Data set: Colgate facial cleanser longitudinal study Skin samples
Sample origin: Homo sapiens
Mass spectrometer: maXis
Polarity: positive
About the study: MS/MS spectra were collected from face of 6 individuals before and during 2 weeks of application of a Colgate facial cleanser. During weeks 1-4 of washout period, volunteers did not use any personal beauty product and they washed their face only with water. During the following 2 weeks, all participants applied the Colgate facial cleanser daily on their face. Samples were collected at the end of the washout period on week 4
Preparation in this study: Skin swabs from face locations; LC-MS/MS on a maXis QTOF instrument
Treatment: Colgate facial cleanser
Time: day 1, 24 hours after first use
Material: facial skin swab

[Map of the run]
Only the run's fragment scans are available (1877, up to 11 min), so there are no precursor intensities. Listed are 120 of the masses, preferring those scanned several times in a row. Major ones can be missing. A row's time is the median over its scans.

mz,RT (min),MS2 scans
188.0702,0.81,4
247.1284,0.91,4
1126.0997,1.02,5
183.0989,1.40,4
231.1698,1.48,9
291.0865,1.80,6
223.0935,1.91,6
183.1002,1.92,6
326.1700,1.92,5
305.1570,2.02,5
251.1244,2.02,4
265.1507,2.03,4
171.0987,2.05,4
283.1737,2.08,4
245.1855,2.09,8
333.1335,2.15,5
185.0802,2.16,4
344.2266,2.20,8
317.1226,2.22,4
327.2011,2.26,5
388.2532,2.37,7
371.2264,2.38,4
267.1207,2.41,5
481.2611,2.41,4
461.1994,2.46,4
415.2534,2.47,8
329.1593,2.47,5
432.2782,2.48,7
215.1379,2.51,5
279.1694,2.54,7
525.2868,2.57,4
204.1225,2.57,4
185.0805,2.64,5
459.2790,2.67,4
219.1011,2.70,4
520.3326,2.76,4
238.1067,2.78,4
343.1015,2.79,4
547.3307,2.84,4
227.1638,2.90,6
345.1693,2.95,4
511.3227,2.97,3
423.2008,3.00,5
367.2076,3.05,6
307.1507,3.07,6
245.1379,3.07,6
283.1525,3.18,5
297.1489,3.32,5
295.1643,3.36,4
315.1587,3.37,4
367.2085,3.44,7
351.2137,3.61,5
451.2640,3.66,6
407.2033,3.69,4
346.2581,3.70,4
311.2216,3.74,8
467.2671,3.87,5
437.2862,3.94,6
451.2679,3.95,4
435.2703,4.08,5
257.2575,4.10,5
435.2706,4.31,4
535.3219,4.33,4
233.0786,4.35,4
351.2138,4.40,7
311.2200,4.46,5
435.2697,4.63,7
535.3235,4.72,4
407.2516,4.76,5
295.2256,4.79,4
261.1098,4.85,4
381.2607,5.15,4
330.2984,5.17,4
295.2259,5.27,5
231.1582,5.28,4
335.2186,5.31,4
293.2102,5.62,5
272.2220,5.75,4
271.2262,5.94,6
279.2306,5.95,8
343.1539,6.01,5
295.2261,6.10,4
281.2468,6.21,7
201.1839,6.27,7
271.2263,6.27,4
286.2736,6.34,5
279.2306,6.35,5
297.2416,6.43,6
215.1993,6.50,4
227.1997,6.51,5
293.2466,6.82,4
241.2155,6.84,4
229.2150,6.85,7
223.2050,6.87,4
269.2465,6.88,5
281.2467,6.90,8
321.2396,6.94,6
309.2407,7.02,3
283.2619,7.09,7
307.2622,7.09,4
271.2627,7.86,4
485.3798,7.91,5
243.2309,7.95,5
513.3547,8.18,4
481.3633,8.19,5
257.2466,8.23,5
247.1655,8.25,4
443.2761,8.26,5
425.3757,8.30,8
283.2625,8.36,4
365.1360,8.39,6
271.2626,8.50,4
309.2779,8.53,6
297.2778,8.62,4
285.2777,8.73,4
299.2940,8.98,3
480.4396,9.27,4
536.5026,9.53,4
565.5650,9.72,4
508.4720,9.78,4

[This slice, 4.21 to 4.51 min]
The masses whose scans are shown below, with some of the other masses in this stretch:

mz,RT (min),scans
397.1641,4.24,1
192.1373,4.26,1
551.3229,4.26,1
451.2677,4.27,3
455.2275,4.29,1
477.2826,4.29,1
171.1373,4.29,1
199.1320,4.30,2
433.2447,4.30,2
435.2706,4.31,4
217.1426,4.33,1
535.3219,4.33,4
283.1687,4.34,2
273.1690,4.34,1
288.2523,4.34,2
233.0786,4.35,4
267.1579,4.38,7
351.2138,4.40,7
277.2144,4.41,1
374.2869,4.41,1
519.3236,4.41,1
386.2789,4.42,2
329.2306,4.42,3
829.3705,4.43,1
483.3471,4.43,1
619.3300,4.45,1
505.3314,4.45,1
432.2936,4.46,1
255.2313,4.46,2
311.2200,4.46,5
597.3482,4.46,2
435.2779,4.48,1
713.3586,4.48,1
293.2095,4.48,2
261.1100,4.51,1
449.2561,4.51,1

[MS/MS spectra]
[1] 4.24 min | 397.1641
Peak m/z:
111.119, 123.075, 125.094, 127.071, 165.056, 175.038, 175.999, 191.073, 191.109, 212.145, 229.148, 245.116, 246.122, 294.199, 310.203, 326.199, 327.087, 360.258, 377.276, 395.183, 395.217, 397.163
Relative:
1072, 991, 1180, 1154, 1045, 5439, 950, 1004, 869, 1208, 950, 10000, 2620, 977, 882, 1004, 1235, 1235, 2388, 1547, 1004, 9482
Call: Ion formula probably C21H26NaO6+. This scan alone may not settle the call. Estimated probability 0.82.
Peaks: 397.163 = precursor | 125.094 = C6H14NaO+

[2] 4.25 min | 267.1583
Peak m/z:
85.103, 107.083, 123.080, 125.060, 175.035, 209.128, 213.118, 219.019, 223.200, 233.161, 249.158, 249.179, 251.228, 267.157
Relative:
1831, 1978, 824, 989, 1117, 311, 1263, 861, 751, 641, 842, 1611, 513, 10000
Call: Ion formula probably C15H23O4+. This scan alone may not settle the call.

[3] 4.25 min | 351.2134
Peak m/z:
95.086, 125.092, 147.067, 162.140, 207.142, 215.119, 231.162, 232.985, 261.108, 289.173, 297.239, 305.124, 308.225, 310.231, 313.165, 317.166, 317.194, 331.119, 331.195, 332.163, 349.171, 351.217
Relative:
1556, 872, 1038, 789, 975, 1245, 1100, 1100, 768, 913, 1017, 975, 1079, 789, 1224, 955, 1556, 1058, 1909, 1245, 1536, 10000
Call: Ion formula probably C20H31O5+. This scan alone may not settle the call. Some main peaks are unassigned, so the spectrum may be mixed.

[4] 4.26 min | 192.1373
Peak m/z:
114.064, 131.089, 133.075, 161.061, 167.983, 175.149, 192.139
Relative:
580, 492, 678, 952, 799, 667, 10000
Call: Ion formula probably C12H18NO+. This scan alone may not settle the call.

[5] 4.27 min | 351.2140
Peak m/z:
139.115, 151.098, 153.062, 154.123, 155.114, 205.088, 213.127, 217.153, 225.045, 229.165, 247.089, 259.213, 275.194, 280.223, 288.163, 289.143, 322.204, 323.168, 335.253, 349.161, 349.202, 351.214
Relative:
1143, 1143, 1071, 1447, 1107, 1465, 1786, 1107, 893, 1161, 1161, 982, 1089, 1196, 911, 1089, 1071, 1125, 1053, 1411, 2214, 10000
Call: Ion formula probably C20H31O5+. This scan alone may not settle the call.

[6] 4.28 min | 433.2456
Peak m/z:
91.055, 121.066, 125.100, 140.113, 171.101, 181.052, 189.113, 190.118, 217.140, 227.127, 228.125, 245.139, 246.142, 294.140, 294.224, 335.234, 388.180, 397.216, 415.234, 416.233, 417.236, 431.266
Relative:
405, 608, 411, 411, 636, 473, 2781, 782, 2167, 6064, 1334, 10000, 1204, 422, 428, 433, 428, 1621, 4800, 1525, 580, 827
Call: Ion formula probably C21H37O9+.
Peaks: 415.234 = C21H35O8+ (loss of H2O) | 245.139 = C12H21O5+ | 227.127 = C12H19O4+ | 189.113 = C9H17O4+ | 171.101 = C9H15O3+ | 91.055 = C7H7+

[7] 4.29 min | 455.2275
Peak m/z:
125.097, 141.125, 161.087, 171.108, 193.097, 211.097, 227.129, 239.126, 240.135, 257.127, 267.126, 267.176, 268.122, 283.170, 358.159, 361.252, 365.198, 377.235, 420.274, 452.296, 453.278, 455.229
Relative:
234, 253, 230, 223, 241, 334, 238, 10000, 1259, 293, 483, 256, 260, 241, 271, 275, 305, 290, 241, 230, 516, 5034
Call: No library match. Ranked ion formulas (unconfirmed): C24H31N4O5+ 0.12.

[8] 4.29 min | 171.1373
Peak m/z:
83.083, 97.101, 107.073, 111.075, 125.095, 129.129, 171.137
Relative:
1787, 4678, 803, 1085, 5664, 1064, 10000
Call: Tentatively the lipid FA 8:1 ethyl ester (C10H18O2, [M+H]+). Estimated probability 0.55.
Peaks: 171.137 = precursor | 125.095 = C8H13O+ (loss of C2H6O) | 97.101 = C7H13+ (loss of C3H6O2)

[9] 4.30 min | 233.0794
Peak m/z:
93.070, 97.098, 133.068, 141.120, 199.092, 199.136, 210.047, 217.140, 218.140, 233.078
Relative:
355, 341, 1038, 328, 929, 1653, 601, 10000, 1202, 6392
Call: Ion formula probably C11H14NaO4+. This scan alone may not settle the call. Some main peaks are unassigned, so the spectrum may be mixed.

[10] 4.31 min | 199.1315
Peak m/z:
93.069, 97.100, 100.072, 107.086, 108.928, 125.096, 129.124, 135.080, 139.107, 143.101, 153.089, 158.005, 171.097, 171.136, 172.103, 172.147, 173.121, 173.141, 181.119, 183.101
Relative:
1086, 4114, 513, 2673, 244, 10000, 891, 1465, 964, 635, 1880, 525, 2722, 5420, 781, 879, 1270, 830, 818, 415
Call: The ion is C11H19O3+. This scan alone may not settle the call. Estimated probability 0.96.
Peaks: 183.101 = C10H15O3+ (loss of CH4) | 135.080 = C9H11O+ | 125.096 = C8H13O+ (loss of C3H6O2) | 107.086 = C8H11+ (loss of C3H8O3) | 97.100 = C7H13+ | 93.069 = C7H9+

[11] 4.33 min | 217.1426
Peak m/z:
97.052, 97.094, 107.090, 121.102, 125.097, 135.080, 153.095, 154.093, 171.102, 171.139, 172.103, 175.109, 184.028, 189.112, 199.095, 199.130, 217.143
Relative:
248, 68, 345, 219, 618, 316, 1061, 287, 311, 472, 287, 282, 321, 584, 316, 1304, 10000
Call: The ion is C11H21O4+. This scan alone may not settle the call.

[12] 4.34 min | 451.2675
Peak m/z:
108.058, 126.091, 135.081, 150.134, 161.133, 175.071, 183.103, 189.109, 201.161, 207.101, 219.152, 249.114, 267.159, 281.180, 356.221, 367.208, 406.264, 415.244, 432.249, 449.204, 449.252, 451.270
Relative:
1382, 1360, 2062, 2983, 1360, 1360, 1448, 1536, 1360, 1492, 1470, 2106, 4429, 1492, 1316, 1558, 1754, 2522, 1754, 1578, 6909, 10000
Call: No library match. No formula scored well. Precursor loses 2 H2O to 415.244. By mass alone: 161.133 C12H17+, 135.081 C9H11O+.

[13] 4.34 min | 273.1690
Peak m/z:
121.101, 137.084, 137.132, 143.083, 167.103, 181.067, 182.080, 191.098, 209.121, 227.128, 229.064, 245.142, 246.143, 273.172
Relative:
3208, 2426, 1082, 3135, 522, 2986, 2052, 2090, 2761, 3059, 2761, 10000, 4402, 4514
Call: Ion formula probably C14H25O5+. This scan alone may not settle the call. Some main peaks are unassigned, so the spectrum may be mixed.

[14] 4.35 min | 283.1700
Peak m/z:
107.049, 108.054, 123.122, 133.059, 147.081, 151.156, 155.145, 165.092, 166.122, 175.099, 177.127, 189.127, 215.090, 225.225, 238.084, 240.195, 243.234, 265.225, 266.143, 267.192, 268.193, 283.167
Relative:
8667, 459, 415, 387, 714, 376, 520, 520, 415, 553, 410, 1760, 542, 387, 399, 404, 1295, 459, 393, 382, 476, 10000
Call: Likely formula C19H22O2 ([M+H]+, ion C19H23O2+). This scan alone may not settle the call. Estimated probability 0.77.
Peaks: 283.167 = precursor | 189.127 = C13H17O+ (loss of C6H6O) | 177.127 = C12H17O+ | 165.092 = C10H13O2+ | 147.081 = C10H11O+ | 107.049 = C7H7O+

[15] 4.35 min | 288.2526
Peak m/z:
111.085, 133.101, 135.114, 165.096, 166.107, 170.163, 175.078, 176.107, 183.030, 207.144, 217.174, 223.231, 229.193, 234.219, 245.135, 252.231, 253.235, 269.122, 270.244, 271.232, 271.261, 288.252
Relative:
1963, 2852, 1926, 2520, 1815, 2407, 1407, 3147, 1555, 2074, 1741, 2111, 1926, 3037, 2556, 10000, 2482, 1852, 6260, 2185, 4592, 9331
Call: Likely formula C16H33NO3 ([M+H]+, ion C16H34NO3+).

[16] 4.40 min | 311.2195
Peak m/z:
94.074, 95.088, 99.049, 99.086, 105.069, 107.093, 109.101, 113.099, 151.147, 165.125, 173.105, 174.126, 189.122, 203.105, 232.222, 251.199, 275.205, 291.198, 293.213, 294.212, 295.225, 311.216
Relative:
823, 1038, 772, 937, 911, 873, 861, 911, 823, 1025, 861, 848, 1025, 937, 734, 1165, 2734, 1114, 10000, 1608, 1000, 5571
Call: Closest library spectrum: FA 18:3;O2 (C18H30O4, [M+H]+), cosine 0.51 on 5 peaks; too weak to name it. Ranked ion formulas (unconfirmed): C18H31O4+ 0.17. Precursor loses C2H4O2 to 251.199. By mass alone: 109.101 C8H13+, 105.069 C8H9+.

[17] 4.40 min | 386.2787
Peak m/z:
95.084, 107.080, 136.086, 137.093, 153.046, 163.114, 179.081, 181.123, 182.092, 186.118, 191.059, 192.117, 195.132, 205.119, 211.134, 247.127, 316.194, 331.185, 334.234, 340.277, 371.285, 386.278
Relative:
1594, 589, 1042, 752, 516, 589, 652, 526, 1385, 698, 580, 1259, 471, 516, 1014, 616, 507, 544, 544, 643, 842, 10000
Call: Ion formula probably C23H36N3O2+. This scan alone may not settle the call.

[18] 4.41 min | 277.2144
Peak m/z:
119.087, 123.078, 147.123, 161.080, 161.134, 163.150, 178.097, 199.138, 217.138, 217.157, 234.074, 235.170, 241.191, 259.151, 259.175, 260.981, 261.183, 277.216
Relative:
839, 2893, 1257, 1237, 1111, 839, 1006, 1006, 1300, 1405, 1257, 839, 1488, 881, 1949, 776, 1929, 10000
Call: Ion formula probably C18H29O2+. This scan alone may not settle the call.

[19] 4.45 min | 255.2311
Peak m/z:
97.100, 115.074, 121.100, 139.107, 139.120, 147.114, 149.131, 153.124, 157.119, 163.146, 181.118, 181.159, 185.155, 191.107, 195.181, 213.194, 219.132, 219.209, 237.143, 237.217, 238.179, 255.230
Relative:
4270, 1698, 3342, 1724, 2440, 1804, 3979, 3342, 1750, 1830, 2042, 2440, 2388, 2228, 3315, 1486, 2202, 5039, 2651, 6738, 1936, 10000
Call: The ion is C16H31O2+. Some main peaks are unassigned, so the spectrum may be mixed.

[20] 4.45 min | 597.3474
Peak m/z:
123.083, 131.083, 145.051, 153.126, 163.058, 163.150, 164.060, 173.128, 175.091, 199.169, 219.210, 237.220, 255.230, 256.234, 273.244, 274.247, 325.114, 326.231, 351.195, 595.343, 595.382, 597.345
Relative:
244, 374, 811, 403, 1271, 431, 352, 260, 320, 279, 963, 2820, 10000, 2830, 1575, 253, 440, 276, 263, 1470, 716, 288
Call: Ion formula probably C28H53O13+. This scan alone may not settle the call. Estimated probability 0.90.
Possible structures for C28H52O13 [M+H]+ (probability): COC(=O)CCCCCCCCCCCCCCOC1OC(CO)C(OC2OC(CO)C(O)C(O)C2O)C(O)C1O: 0.11 | CC(CCCCCCCCCCCCCC(=O)O)OC1OC(CO)C(O)C(O)C1OC1OC(CO)C(O)C(O)C1O: 0.09 | COC(=O)CCCCCCCCCCCCCCOC1OC(COC2OC(CO)C(O)C(O)C2O)C(O)C(O)C1O: 0.08 | O=C(O)CCCCCCCCCCCCCCCOC1OC(CO)C(O)C(O)C1OC1OC(CO)C(O)C(O)C1O: 0.05 | CCCCCCCC(O)C(CCCCCC)C(=O)OCC1OC(OC2OC(CO)C(O)C(O)C2O)C(O)C(O)C1O: 0.04 | something else: 0.63
Peaks: 597.345 = precursor | 325.114 = C12H21O10+ | 273.244 = C16H33O3+ | 255.230 = C16H31O2+ | 237.220 = C16H29O+ | 219.210 = C16H27+ | 153.126 = C10H17O+

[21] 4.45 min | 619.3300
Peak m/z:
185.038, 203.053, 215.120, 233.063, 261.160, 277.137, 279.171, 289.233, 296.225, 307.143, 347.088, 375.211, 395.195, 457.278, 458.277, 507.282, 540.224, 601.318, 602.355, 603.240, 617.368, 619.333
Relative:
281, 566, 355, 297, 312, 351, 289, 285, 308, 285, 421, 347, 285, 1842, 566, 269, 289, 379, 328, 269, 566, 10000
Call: Ion formula probably C28H52NaO13+. This ion alone may not settle the call.

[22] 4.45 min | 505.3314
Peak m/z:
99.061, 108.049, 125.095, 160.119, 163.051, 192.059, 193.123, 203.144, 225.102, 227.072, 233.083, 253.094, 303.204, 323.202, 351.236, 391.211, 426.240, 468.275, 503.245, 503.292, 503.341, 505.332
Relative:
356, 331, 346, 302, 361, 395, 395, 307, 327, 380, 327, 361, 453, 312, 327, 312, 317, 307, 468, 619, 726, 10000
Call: Ion formula probably C24H50NaO9+. This ion alone may not settle the call.

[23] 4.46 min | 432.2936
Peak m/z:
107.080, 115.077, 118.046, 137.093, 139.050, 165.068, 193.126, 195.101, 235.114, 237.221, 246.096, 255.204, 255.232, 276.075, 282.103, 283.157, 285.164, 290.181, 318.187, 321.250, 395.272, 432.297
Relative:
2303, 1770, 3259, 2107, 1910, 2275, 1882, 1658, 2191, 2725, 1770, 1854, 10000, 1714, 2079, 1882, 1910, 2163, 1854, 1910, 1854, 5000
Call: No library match. No formula scored well. By mass alone: 107.080 C3H11N2O2+.

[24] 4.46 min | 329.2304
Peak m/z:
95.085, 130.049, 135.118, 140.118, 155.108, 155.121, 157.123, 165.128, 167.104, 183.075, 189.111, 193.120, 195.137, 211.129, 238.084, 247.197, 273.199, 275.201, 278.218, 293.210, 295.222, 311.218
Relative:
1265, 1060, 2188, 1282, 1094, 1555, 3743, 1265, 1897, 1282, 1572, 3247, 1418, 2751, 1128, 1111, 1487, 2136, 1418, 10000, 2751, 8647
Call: Ion formula probably C18H33O5+.

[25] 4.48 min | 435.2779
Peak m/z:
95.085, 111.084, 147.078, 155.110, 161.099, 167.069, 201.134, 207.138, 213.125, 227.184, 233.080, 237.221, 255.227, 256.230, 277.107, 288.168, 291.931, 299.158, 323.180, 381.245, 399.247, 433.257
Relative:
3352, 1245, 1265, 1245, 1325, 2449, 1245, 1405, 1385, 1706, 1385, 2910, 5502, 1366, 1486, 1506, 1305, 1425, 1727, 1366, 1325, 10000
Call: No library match. No formula scored well. Precursor loses 3 H2O to 381.245. By mass alone: 95.085 C7H11+.

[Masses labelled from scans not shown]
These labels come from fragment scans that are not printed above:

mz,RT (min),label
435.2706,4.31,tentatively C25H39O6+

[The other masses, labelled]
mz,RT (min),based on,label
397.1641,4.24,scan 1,tentatively C21H26NaO6+
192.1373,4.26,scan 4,tentatively C12H18NO+
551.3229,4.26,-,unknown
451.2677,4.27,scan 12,unknown
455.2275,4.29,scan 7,unknown
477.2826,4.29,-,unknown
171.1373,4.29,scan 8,"tentatively FA 8:1 ethyl ester, C10H18O2 [M+H]+"
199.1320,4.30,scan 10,probably C11H19O3+
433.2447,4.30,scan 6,tentatively C21H37O9+
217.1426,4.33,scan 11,probably C11H21O4+
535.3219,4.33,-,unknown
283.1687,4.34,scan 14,probably C19H22O2 [M+H]+
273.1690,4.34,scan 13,tentatively C14H25O5+ (the spectrum may be mixed)
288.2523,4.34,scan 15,probably C16H33NO3 [M+H]+
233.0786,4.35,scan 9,tentatively C11H14NaO4+ (the spectrum may be mixed)
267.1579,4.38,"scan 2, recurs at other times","tentatively C15H23O4+ (perhaps background, or a peak's tail)"
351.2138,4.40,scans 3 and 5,tentatively C20H31O5+ (the spectrum may be mixed)
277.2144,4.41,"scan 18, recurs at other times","tentatively C18H29O2+ (perhaps background, or a peak's tail)"
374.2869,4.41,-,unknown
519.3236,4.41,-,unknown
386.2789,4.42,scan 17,tentatively C23H36N3O2+
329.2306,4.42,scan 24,tentatively C18H33O5+
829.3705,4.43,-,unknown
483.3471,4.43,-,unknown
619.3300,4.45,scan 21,tentatively C28H52NaO13+
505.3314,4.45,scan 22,tentatively C24H50NaO9+
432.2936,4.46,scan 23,unknown
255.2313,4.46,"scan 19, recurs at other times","probably C16H31O2+ (the spectrum may be mixed) (perhaps background, or a peak's tail)"
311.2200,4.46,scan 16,unknown
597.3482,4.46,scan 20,tentatively C28H53O13+
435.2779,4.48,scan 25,unknown
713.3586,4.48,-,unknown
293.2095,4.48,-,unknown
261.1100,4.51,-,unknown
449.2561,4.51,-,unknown